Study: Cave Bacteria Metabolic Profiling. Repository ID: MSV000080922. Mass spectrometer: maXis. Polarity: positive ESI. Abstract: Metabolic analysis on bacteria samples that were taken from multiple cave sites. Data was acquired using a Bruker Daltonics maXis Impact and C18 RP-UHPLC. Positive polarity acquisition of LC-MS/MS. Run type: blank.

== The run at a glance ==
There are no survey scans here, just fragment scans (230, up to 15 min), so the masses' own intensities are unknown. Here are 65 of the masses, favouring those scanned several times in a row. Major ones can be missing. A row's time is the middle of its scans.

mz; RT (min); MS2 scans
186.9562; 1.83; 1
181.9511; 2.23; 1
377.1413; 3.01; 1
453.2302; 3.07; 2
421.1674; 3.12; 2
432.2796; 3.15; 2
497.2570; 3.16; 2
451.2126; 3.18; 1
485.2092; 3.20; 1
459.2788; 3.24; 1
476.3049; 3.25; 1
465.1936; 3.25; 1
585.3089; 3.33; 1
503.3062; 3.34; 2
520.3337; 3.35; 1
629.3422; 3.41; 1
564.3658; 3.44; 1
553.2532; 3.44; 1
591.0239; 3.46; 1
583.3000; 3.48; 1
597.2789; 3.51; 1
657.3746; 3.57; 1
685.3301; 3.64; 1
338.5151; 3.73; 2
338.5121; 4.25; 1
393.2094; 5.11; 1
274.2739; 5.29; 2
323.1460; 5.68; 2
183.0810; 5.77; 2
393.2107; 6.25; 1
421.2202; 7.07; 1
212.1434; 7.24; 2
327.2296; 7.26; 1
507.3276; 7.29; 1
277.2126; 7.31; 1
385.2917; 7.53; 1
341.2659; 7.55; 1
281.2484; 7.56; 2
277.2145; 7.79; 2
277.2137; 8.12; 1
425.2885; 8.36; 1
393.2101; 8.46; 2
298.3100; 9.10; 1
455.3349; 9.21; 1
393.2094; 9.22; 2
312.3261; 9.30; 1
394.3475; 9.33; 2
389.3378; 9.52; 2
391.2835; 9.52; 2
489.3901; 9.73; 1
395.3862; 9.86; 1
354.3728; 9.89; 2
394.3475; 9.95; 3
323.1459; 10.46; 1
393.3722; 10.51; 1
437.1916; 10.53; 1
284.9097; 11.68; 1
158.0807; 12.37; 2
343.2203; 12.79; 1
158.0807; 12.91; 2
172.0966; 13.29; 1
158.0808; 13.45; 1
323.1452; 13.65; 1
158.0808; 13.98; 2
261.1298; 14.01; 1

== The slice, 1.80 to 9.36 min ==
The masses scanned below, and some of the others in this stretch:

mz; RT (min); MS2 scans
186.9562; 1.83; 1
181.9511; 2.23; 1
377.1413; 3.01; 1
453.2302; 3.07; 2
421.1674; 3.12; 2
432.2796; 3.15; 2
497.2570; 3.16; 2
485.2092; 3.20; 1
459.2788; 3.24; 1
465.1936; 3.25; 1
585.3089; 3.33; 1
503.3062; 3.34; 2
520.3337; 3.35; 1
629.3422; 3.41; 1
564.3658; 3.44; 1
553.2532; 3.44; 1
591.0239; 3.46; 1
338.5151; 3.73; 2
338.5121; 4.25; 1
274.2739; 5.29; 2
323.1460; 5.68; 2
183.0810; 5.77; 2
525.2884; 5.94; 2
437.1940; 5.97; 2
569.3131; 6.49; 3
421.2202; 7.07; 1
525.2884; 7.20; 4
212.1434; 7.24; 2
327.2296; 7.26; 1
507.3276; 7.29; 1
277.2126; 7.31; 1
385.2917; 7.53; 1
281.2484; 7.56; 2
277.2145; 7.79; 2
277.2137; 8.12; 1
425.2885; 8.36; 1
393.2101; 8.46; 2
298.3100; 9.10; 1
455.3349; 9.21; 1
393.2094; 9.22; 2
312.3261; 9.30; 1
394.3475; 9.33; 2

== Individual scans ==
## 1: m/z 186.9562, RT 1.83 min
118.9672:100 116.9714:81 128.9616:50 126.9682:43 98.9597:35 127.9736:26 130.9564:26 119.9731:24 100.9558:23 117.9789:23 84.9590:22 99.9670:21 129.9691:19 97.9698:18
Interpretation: Reads as inorganic or metal-containing ion.

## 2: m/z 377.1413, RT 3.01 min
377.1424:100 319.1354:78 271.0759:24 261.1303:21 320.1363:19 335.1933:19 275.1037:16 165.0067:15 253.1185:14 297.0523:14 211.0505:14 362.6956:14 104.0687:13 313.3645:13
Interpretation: Tentative composition C17H21N4O6+. This scan alone may not settle the call. Much of the strong signal is not assigned to this ion.

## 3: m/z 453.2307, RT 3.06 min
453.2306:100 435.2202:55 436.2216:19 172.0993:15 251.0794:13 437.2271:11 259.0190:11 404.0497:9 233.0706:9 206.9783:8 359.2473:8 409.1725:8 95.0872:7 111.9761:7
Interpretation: Precursor loses H2O to 435.2202. By mass alone: 95.0872 C7H11+. Formula: undetermined. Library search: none.

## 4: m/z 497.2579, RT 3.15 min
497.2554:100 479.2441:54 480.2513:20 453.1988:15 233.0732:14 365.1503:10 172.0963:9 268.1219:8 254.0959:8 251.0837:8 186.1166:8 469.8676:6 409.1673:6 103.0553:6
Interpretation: Tentative composition C23H37N4O8+. This ion alone may not settle the call.
Annotated peaks:
- 453.1988 C20H29N4O8+ (C3H8 lost)
- 409.1673 C18H25N4O7+ (C5H12O lost)
- 365.1503 C21H21N2O4+
- 172.0963 C8H14NO3+
- 103.0553 C8H7+

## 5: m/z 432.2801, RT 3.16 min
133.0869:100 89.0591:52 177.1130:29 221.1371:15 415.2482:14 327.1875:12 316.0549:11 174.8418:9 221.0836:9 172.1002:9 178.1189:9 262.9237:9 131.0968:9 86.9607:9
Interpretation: The ion is C18H42NO10+. This scan alone may not settle the call.
Annotated peaks:
- 221.1371 C10H21O5+
- 177.1130 C8H17O4+
- 133.0869 C6H13O3+
- 89.0591 C4H9O2+

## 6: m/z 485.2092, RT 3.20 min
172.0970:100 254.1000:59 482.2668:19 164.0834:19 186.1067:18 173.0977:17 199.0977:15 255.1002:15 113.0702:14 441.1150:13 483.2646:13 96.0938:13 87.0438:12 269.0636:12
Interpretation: Tentative composition C20H34N2NaO10+. This scan alone may not settle the call.
Annotated peaks:
- 199.0977 C10H15O4+
- 172.0970 C8H14NO3+
- 87.0438 C4H7O2+

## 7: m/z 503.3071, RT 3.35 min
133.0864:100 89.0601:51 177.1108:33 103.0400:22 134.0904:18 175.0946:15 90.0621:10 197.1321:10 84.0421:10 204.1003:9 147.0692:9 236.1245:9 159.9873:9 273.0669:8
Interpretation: [M+H]+ of C22H46O12, probably undecaethylene glycol, OCCOCCOCCOCCOCCOCCOCCOCCOCCOCCOCCO.
Possible structures for C22H46O12 [M+H]+ (probability):
- undecaethylene glycol, OCCOCCOCCOCCOCCOCCOCCOCCOCCOCCOCCO 0.85
- none of these 0.15
Annotated peaks:
- 197.1321 C15H17+
- 177.1108 C8H17O4+
- 175.0946 C8H15O4+
- 133.0864 C6H13O3+
- 103.0400 C4H7O3+
- 89.0601 C4H9O2+

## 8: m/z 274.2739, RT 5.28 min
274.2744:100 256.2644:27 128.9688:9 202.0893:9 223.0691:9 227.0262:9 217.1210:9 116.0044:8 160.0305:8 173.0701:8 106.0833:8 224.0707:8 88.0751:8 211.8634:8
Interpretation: Tentative composition C16H36NO2+.

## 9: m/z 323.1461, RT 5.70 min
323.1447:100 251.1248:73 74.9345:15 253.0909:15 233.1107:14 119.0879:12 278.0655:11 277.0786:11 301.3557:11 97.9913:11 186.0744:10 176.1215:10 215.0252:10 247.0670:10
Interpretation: Formula: undetermined. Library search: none.

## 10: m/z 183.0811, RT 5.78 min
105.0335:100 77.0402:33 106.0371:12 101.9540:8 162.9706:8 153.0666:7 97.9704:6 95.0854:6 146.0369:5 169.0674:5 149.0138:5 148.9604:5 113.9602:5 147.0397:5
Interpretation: Tentatively Benzophenone, O=C(c1ccccc1)c1ccccc1 (C13H10O, [M+H]+).
Possible structures for C13H10O [M+H]+ (probability):
- Benzophenone, O=C(c1ccccc1)c1ccccc1 0.56
- none of these 0.44
Annotated peaks:
- 105.0335 C7H5O+ (C6H6 lost)
- 77.0402 C6H5+ (C7H6O lost)

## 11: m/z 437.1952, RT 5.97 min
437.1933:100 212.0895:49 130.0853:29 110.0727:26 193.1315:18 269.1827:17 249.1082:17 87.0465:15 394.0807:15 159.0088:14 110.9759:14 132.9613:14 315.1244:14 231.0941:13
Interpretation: Tentative composition C24H30NaO6+. This ion alone may not settle the call.

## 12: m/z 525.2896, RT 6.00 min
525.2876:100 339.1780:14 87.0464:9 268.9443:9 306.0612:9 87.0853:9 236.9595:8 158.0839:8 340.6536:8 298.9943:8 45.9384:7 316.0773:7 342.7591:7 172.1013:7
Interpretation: Tentative composition C23H46N2O9P+. This ion alone may not settle the call.

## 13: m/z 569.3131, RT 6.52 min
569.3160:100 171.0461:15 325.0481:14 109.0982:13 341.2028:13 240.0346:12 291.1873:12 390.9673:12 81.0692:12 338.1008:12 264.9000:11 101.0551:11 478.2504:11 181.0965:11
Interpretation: Tentative composition C26H50O11P+. This scan alone may not settle the call.

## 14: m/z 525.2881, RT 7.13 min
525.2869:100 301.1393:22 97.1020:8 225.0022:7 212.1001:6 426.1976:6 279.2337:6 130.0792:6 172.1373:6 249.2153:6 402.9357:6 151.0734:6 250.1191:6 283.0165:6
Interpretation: By mass alone: 97.1020 C7H13+. Formula: undetermined. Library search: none.

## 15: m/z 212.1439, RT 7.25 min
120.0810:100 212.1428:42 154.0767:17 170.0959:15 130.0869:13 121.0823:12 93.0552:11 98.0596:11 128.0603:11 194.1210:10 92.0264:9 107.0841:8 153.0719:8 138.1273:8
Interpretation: Ion C15H18N+, likely [M+H]+ of C15H17N; structure open.
Annotated peaks:
- 212.1428 C15H18N+ (precursor)
- 170.0959 C12H12N+ (C3H6 lost)
- 120.0810 C8H10N+ (C7H8 lost)
- 107.0841 C8H11+ (C7H7N lost)

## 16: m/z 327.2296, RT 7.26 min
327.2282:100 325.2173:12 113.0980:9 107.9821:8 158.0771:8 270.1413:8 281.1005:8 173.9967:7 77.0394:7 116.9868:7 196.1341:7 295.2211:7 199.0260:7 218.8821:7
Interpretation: Tentative composition C22H31O2+. This scan alone may not settle the call.

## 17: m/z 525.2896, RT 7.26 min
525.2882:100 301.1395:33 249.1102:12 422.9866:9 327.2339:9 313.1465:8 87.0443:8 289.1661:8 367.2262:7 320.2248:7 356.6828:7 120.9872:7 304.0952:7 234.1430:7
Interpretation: By mass alone: 87.0443 C4H7O2+. Formula: undetermined. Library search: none.

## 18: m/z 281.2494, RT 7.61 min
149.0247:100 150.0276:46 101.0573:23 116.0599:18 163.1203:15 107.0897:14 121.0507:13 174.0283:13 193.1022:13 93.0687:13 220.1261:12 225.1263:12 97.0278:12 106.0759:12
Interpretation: Tentative composition C18H33O2+. This scan alone may not settle the call. Much of the strong signal is not assigned to this ion.

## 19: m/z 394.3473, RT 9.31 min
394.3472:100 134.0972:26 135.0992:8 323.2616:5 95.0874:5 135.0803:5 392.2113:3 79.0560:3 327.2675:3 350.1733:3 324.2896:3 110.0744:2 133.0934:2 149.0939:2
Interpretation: [M+H]+ of C28H43N; a weak lead is DODPA, CC(C)(C)CC(C)(C)c1ccc(Nc2ccc(C(C)(C)CC(C)(C)C)cc2)cc1 or something close to it.
Possible structures for C28H43N [M+H]+ (probability):
- DODPA, CC(C)(C)CC(C)(C)c1ccc(Nc2ccc(C(C)(C)CC(C)(C)C)cc2)cc1 0.21
- none of these 0.79
Annotated peaks:
- 394.3472 C28H44N+ (precursor)
- 134.0972 C9H12N+
- 95.0874 C7H11+
- 79.0560 C6H7+

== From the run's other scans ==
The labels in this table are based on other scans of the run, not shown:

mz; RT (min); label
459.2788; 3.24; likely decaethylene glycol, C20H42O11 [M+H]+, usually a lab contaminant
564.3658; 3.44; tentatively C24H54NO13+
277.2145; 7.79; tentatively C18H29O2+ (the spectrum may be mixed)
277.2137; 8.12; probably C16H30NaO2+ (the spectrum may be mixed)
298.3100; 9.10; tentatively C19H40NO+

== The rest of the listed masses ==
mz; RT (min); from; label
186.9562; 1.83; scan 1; probably an inorganic or metal-containing ion
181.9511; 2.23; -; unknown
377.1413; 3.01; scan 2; tentatively C17H21N4O6+ (the spectrum may be mixed)
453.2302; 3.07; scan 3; unknown
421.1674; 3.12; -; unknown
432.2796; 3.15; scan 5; probably C18H42NO10+
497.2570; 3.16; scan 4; tentatively C23H37N4O8+
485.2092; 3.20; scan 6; tentatively C20H34N2NaO10+
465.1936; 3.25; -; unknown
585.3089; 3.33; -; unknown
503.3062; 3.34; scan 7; likely undecaethylene glycol, C22H46O12 [M+H]+, usually a lab contaminant
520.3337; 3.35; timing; probably [M+NH4]+ of the molecule that gives 503.3062 (likely undecaethylene glycol), usually a lab contaminant
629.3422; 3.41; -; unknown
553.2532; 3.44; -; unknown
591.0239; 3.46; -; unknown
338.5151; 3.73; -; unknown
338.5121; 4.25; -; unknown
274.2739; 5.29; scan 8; tentatively C16H36NO2+
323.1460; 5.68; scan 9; unknown
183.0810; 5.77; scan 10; tentatively Benzophenone, C13H10O [M+H]+, usually a lab contaminant
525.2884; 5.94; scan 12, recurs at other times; tentatively C23H46N2O9P+ (perhaps background, or a peak's tail)
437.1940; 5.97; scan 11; tentatively C24H30NaO6+
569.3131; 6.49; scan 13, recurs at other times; tentatively C26H50O11P+ (perhaps background, or a peak's tail)
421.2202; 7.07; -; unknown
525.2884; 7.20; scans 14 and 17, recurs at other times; unknown (perhaps background, or a peak's tail)
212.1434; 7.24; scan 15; probably C15H17N [M+H]+
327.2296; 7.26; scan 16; tentatively C22H31O2+
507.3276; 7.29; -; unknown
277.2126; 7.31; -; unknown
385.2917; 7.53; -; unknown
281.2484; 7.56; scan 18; tentatively C18H33O2+ (the spectrum may be mixed)
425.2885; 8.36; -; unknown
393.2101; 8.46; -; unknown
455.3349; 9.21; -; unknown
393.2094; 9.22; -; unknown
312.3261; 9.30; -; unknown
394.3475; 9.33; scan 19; tentatively DODPA or an isomer, C28H43N [M+H]+, usually a lab contaminant

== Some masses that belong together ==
- At 3.34 min, 2 masses probably come from one molecule, likely undecaethylene glycol (C22H46O12), usually a lab contaminant: 503.3062 [M+H]+ and 520.3337 [M+NH4]+.